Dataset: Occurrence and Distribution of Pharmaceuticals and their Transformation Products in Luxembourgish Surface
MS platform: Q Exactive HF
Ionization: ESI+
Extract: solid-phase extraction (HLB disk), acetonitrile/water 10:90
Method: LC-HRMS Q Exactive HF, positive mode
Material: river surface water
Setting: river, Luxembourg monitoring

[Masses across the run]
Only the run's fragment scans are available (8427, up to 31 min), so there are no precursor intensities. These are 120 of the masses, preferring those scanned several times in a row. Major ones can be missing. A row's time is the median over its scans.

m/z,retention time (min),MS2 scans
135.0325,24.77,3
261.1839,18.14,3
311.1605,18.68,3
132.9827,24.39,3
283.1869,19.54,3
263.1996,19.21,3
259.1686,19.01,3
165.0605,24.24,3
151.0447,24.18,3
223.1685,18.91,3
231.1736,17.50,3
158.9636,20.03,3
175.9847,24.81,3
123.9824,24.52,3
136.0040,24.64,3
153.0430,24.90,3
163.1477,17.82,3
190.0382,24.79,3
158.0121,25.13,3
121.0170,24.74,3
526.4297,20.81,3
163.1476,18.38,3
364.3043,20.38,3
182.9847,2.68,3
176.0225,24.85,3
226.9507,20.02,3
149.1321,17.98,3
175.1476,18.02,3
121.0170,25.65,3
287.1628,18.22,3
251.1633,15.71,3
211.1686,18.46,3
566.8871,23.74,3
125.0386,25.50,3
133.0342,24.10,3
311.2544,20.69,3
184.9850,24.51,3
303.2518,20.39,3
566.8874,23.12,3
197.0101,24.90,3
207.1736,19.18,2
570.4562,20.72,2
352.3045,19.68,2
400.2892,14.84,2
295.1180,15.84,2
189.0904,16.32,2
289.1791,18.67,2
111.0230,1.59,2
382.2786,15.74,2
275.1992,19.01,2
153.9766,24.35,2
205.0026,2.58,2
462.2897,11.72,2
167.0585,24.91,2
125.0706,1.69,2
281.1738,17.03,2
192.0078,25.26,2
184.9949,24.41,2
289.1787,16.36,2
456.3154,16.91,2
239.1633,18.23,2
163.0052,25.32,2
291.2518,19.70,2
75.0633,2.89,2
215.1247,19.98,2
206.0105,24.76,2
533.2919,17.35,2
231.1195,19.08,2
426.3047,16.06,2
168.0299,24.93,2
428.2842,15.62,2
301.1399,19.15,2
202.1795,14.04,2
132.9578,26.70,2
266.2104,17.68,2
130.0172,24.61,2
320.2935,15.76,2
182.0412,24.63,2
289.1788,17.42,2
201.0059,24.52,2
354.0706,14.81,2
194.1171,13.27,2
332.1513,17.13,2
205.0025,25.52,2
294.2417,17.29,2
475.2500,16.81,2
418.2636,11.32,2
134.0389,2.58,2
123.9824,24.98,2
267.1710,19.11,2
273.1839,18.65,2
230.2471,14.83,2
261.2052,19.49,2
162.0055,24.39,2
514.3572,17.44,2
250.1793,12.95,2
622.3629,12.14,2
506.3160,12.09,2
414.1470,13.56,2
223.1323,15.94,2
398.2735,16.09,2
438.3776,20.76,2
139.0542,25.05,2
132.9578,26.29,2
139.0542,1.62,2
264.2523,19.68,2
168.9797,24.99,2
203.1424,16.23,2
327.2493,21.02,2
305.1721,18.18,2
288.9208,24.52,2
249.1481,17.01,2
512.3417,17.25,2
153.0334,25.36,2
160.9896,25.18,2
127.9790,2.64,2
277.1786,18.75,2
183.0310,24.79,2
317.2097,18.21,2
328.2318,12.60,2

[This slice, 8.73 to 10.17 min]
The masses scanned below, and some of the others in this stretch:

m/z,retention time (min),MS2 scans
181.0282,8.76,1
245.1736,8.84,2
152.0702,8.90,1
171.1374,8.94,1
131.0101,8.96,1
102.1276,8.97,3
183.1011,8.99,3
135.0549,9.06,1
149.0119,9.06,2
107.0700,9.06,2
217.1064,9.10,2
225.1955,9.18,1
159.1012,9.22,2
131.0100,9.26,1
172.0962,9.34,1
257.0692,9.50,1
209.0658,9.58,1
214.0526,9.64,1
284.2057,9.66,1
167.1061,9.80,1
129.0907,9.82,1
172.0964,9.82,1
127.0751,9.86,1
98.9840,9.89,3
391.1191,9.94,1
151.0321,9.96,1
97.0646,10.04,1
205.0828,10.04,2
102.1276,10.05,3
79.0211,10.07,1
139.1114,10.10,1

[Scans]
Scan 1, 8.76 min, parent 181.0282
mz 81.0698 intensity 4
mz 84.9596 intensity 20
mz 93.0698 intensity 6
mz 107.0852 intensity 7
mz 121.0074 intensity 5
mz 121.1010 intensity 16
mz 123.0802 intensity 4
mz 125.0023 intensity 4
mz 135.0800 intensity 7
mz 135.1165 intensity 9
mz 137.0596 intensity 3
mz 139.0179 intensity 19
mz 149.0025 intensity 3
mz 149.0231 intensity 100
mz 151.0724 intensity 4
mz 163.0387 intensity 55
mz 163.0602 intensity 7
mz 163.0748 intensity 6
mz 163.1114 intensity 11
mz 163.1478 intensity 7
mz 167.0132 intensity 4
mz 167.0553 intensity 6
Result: Neutral losses: C2H2O to 139.0179.

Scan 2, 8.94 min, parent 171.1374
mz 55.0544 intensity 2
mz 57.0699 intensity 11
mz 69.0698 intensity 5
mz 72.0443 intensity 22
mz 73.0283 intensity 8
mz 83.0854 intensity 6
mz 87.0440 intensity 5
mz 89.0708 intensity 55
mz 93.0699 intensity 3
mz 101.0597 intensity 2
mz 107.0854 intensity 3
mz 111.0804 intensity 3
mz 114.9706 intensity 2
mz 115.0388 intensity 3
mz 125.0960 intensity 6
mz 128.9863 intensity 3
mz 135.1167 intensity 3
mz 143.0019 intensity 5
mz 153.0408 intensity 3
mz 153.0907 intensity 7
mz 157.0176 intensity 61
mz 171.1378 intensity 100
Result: Likely formula C10H18O2 ([M+H]+, ion C10H19O2+).

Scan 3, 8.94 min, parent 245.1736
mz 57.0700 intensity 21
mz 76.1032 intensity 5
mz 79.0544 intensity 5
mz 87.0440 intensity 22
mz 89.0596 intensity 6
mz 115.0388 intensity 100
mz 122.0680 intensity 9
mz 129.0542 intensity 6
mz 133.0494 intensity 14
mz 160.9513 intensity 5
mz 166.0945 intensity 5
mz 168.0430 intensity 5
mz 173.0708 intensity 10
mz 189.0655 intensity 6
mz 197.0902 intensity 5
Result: Likely formula C13H24O4 ([M+H]+, ion C13H25O4+). Class: Fatty Acyls.
Peak formulas, by exact mass: m/z 57.0700 C4H9+ (loss of C9H16O4); m/z 79.0544 C6H7+; m/z 87.0440 C4H7O2+ (loss of C9H18O2); m/z 89.0596 C4H9O2+ (loss of C9H16O2); m/z 115.0388 C5H7O3+ (loss of C8H18O); m/z 129.0542 C6H9O3+ (loss of C7H16O); m/z 133.0494 C5H9O4+ (loss of C8H16)

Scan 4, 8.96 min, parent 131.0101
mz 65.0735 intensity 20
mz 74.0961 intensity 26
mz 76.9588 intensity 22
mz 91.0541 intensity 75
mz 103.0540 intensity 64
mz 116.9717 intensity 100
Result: No annotation.

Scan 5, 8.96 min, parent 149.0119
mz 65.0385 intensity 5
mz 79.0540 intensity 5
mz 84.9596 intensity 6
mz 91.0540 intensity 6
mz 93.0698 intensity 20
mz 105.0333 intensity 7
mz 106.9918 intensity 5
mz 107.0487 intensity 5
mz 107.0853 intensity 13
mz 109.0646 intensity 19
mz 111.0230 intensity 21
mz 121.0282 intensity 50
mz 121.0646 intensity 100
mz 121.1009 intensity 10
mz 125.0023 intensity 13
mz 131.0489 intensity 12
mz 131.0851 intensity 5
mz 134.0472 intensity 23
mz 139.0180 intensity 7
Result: Not annotated.

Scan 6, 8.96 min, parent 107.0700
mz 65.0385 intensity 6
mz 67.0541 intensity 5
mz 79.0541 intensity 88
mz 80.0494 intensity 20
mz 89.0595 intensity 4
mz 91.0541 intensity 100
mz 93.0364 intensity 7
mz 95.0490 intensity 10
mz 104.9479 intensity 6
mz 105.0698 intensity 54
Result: Best ion formula, uncertain: C4H11O3+. The call may need more than this one scan.

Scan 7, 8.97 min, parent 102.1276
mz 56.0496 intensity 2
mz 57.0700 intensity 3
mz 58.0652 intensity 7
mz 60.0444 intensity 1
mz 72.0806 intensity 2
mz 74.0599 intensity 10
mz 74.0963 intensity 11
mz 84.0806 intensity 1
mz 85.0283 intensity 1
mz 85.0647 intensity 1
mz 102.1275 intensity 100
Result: Tentatively Triethylamine, CCN(CC)CC (C6H15N, [M+H]+). Class: Organonitrogen compounds.
Possible structures for C6H15N [M+H]+ (probability): Triethylamine, CCN(CC)CC 56%; none of these 44%
Peak formulas, by exact mass: m/z 57.0700 C4H9+ (loss of C2H7N); m/z 58.0652 C3H8N+ (loss of C3H8); m/z 72.0806 C4H10N+ (loss of C2H6); m/z 74.0963 C4H12N+ (loss of C2H4); m/z 102.1275 C6H16N+ precursor

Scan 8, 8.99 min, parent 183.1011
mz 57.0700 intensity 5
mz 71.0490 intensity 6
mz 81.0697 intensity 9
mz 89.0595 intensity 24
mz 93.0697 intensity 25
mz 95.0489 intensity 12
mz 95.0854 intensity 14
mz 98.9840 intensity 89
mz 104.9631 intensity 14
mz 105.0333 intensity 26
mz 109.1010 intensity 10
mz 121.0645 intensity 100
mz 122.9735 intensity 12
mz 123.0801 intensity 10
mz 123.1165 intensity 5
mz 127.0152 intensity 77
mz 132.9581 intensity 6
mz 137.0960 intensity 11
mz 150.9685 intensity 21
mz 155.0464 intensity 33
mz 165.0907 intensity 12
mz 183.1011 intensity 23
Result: Likely formula C10H14O3 ([M+H]+, ion C10H15O3+).

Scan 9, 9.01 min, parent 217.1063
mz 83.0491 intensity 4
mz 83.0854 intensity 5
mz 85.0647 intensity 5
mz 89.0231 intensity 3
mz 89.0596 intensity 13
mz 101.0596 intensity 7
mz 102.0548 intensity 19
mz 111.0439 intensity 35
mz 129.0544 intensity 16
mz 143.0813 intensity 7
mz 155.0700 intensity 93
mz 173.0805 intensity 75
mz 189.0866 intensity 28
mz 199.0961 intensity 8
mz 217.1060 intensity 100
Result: Tentatively Lactone G (AA-DEG), O=C1CCCCC(=O)OCCOCCO1 or a related isomer (C10H16O5, [M+H]+).
Possible structures for C10H16O5 [M+H]+ (probability): Lactone G (AA-DEG), O=C1CCCCC(=O)OCCOCCO1 46%; none of these 54%
Peak formulas, by exact mass: m/z 83.0491 C5H7O+ (loss of C5H10O4); m/z 83.0854 C6H11+ (loss of C4H6O5); m/z 85.0647 C5H9O+ (loss of C5H8O4); m/z 89.0596 C4H9O2+ (loss of C6H8O3); m/z 101.0596 C5H9O2+ (loss of C5H8O3); m/z 111.0439 C6H7O2+ (loss of C4H10O3); m/z 129.0544 C6H9O3+ (loss of C4H8O2); m/z 155.0700 C8H11O3+ (loss of C2H6O2); m/z 173.0805 C8H13O4+ (loss of C2H4O); m/z 199.0961 C10H15O4+ (loss of H2O); m/z 217.1060 C10H17O5+ precursor

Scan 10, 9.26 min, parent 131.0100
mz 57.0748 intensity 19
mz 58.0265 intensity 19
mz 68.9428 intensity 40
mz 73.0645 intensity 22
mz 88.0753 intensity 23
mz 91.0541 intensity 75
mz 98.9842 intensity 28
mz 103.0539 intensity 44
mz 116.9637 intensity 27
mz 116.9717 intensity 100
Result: Neutral losses: CH4O to 98.9842.

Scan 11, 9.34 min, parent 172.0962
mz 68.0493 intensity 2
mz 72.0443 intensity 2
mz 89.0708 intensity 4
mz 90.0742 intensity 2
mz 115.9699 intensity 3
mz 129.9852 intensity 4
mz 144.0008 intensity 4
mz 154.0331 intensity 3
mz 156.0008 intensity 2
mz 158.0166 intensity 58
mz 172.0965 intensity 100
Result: Best ion formula, uncertain: C8H14NO3+. Possibly formed in the source.

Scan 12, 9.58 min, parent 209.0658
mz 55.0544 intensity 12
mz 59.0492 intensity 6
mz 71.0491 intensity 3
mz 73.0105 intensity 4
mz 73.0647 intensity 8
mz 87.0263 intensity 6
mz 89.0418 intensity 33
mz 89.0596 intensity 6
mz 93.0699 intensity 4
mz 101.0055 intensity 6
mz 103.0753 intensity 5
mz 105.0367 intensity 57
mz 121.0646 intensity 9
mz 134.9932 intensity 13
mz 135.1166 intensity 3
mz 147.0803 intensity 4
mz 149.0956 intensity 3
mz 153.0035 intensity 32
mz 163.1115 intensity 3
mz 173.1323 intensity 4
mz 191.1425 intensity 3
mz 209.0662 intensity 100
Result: The ion at 105.0367 would be the monomer if this is a proton-bound dimer. Neutral losses: C4H8 to 153.0035. By mass alone: 89.0596 C4H9O2+, 59.0492 C3H7O+. Candidate ion formulas, none certain: C8H17O2S2+ 0.38.

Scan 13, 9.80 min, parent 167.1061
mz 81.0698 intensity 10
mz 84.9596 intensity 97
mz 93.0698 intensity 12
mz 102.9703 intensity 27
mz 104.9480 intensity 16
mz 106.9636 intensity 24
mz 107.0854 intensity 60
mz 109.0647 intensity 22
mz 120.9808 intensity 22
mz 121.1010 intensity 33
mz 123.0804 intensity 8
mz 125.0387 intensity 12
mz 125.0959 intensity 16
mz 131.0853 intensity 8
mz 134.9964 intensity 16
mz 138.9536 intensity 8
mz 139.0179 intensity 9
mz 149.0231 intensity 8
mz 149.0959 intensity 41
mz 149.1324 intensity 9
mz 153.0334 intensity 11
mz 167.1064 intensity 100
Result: The ion is C10H15O2+. Another ion of the same compound would help confirm this.

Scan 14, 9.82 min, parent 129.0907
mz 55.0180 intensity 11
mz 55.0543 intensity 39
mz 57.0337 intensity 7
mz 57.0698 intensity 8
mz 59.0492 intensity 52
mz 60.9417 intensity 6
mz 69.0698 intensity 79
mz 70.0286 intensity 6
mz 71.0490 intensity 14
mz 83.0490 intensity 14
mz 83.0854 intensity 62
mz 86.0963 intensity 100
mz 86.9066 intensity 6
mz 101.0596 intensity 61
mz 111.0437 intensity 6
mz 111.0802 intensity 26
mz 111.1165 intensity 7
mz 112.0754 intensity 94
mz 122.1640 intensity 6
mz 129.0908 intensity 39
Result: Neutral losses: H2O to 111.0802, C2H4 to 101.0596, CH2O2 to 83.0854, C2H4O2 to 69.0698. By mass alone: 83.0854 C6H11+, 70.0286 C3H4NO+, 69.0698 C5H9+, 59.0492 C3H7O+, 57.0698 C4H9+, 57.0337 C3H5O+, 55.0543 C4H7+, 55.0180 C3H3O+.

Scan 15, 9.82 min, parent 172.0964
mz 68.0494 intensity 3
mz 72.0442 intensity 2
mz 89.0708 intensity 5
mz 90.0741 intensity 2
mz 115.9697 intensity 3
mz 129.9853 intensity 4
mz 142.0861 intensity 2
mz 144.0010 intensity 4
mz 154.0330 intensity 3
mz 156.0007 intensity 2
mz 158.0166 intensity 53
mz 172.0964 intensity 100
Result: Best ion formula, uncertain: C8H14NO3+. Possibly formed in the source.

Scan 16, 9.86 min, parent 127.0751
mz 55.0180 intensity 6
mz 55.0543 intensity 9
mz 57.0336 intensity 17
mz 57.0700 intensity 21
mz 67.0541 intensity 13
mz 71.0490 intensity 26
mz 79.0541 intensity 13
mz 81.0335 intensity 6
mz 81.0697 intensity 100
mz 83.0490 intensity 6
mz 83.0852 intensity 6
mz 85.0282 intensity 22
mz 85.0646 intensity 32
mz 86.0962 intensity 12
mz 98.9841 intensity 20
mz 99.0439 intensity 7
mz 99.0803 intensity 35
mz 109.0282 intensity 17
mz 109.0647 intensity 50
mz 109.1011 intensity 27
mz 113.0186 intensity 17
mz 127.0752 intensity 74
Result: Neutral losses: H2O to 109.0647, CO to 99.0803, C2H2O to 85.0646, CH2O2 to 81.0697. By mass alone: 85.0282 C4H5O2+, 83.0852 C6H11+, 81.0697 C6H9+, 79.0541 C6H7+, 67.0541 C5H7+, 57.0700 C4H9+, 57.0336 C3H5O+, 55.0543 C4H7+, 55.0180 C3H3O+.

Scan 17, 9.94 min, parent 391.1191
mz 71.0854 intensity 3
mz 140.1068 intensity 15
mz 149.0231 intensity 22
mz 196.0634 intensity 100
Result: The ion at 196.0634 would be the monomer if this is a proton-bound dimer. Candidate ion formulas, none certain: C14H24N4O5PS+ 0.10.

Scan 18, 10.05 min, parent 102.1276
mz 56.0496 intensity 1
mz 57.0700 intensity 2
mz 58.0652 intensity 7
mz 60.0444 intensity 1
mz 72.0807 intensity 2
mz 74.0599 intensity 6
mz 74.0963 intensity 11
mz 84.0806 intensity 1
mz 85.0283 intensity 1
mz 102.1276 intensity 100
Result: Tentatively Triethylamine, CCN(CC)CC (C6H15N, [M+H]+). Class: Organonitrogen compounds.
Possible structures for C6H15N [M+H]+ (probability): Triethylamine, CCN(CC)CC 56%; none of these 44%
Peak formulas, by exact mass: m/z 57.0700 C4H9+ (loss of C2H7N); m/z 58.0652 C3H8N+ (loss of C3H8); m/z 72.0807 C4H10N+ (loss of C2H6); m/z 74.0963 C4H12N+ (loss of C2H4); m/z 102.1276 C6H16N+ precursor

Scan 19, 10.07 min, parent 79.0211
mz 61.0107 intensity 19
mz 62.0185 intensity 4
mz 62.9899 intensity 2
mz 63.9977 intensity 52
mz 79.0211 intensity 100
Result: Dimethyl sulfoxide, C[S+](C)[O-]; C2H6OS, [M+H]+. No standard was run.
Possible structures for C2H6OS [M+H]+ (probability): Dimethyl sulfoxide, C[S+](C)[O-] 90%; none of these 10%
Peak formulas, by exact mass: m/z 61.0107 C2H5S+ (loss of H2O); m/z 79.0211 C2H7OS+ precursor

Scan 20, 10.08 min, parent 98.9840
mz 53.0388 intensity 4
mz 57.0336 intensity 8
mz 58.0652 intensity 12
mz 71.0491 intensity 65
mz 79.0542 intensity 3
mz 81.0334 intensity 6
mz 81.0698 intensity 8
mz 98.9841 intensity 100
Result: Not annotated.

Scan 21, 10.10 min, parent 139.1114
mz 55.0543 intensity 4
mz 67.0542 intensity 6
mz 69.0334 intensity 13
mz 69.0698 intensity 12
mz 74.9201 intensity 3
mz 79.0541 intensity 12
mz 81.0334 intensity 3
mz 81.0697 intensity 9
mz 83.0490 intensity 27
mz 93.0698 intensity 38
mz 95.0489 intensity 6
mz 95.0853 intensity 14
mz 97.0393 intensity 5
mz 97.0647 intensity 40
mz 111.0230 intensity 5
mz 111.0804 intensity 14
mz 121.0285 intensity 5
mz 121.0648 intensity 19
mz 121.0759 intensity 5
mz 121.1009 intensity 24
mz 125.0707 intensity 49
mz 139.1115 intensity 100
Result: The ion is C9H15O+.
Peak formulas, by exact mass: m/z 55.0543 C4H7+ (loss of C5H8O); m/z 67.0542 C5H7+ (loss of C4H8O); m/z 69.0334 C4H5O+ (loss of C5H10); m/z 69.0698 C5H9+ (loss of C4H6O); m/z 79.0541 C6H7+ (loss of C3H8O); m/z 81.0334 C5H5O+ (loss of C4H10); m/z 81.0697 C6H9+ (loss of C3H6O); m/z 83.0490 C5H7O+ (loss of C4H8); m/z 93.0698 C7H9+ (loss of C2H6O); m/z 95.0489 C6H7O+ (loss of C3H8); m/z 95.0853 C7H11+ (loss of C2H4O); m/z 97.0647 C6H9O+ (loss of C3H6); m/z 111.0804 C7H11O+ (loss of C2H4); m/z 121.1009 C9H13+ (loss of H2O); m/z 139.1115 C9H15O+ precursor

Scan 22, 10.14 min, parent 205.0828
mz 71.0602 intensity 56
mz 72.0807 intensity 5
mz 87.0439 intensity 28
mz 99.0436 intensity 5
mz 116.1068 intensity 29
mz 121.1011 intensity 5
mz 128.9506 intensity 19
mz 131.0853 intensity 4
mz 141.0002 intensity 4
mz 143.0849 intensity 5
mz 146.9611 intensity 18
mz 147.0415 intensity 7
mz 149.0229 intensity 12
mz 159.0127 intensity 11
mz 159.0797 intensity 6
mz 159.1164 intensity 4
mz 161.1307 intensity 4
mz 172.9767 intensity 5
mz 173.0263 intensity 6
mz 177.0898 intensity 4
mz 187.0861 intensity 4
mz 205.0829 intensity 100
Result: Best ion formula, uncertain: C10H14NaO3+. A better scan would help confirm this.

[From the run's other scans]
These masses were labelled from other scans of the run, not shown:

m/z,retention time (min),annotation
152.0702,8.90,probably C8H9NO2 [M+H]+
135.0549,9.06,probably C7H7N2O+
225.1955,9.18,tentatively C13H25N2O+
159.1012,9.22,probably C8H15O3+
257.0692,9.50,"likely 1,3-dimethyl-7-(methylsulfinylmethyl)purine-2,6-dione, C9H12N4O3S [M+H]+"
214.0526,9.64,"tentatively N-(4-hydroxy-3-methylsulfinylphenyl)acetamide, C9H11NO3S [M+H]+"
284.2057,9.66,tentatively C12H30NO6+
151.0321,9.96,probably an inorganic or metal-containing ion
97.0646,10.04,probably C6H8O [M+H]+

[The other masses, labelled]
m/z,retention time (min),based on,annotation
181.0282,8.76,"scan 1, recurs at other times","no label (perhaps background, or a peak's tail)"
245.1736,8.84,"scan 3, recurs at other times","probably C13H24O4 [M+H]+ (perhaps background, or a peak's tail)"
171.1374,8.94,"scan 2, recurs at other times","probably C10H18O2 [M+H]+ (perhaps background, or a peak's tail)"
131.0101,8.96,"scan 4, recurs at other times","no label (perhaps background, or a peak's tail)"
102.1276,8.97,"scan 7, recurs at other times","tentatively Triethylamine, C6H15N [M+H]+, usually a lab contaminant (perhaps background, or a peak's tail)"
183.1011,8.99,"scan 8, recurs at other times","probably C10H14O3 [M+H]+ (perhaps background, or a peak's tail)"
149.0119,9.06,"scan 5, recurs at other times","no label (perhaps background, or a peak's tail)"
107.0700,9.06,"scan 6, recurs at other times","tentatively C4H11O3+ (perhaps background, or a peak's tail)"
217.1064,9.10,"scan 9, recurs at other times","tentatively Lactone G (AA-DEG) or an isomer, C10H16O5 [M+H]+, usually a lab contaminant (perhaps background, or a peak's tail)"
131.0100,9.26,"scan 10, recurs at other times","no label (perhaps background, or a peak's tail)"
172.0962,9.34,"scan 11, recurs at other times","tentatively C8H14NO3+ (perhaps background, or a peak's tail)"
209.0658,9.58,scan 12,no label
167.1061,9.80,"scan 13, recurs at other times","probably C10H15O2+ (perhaps background, or a peak's tail)"
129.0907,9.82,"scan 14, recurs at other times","no label (perhaps background, or a peak's tail)"
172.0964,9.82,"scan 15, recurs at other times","tentatively C8H14NO3+ (perhaps background, or a peak's tail)"
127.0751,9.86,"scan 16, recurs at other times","no label (perhaps background, or a peak's tail)"
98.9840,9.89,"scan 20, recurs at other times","no label (perhaps background, or a peak's tail)"
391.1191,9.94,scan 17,no label
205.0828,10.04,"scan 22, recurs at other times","tentatively C10H14NaO3+ (perhaps background, or a peak's tail)"
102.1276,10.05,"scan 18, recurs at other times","tentatively Triethylamine, C6H15N [M+H]+, usually a lab contaminant (perhaps background, or a peak's tail)"
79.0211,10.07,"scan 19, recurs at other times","Dimethyl sulfoxide, C2H6OS [M+H]+, usually a lab contaminant (perhaps background, or a peak's tail)"
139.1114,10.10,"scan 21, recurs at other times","C9H15O+ (perhaps background, or a peak's tail)"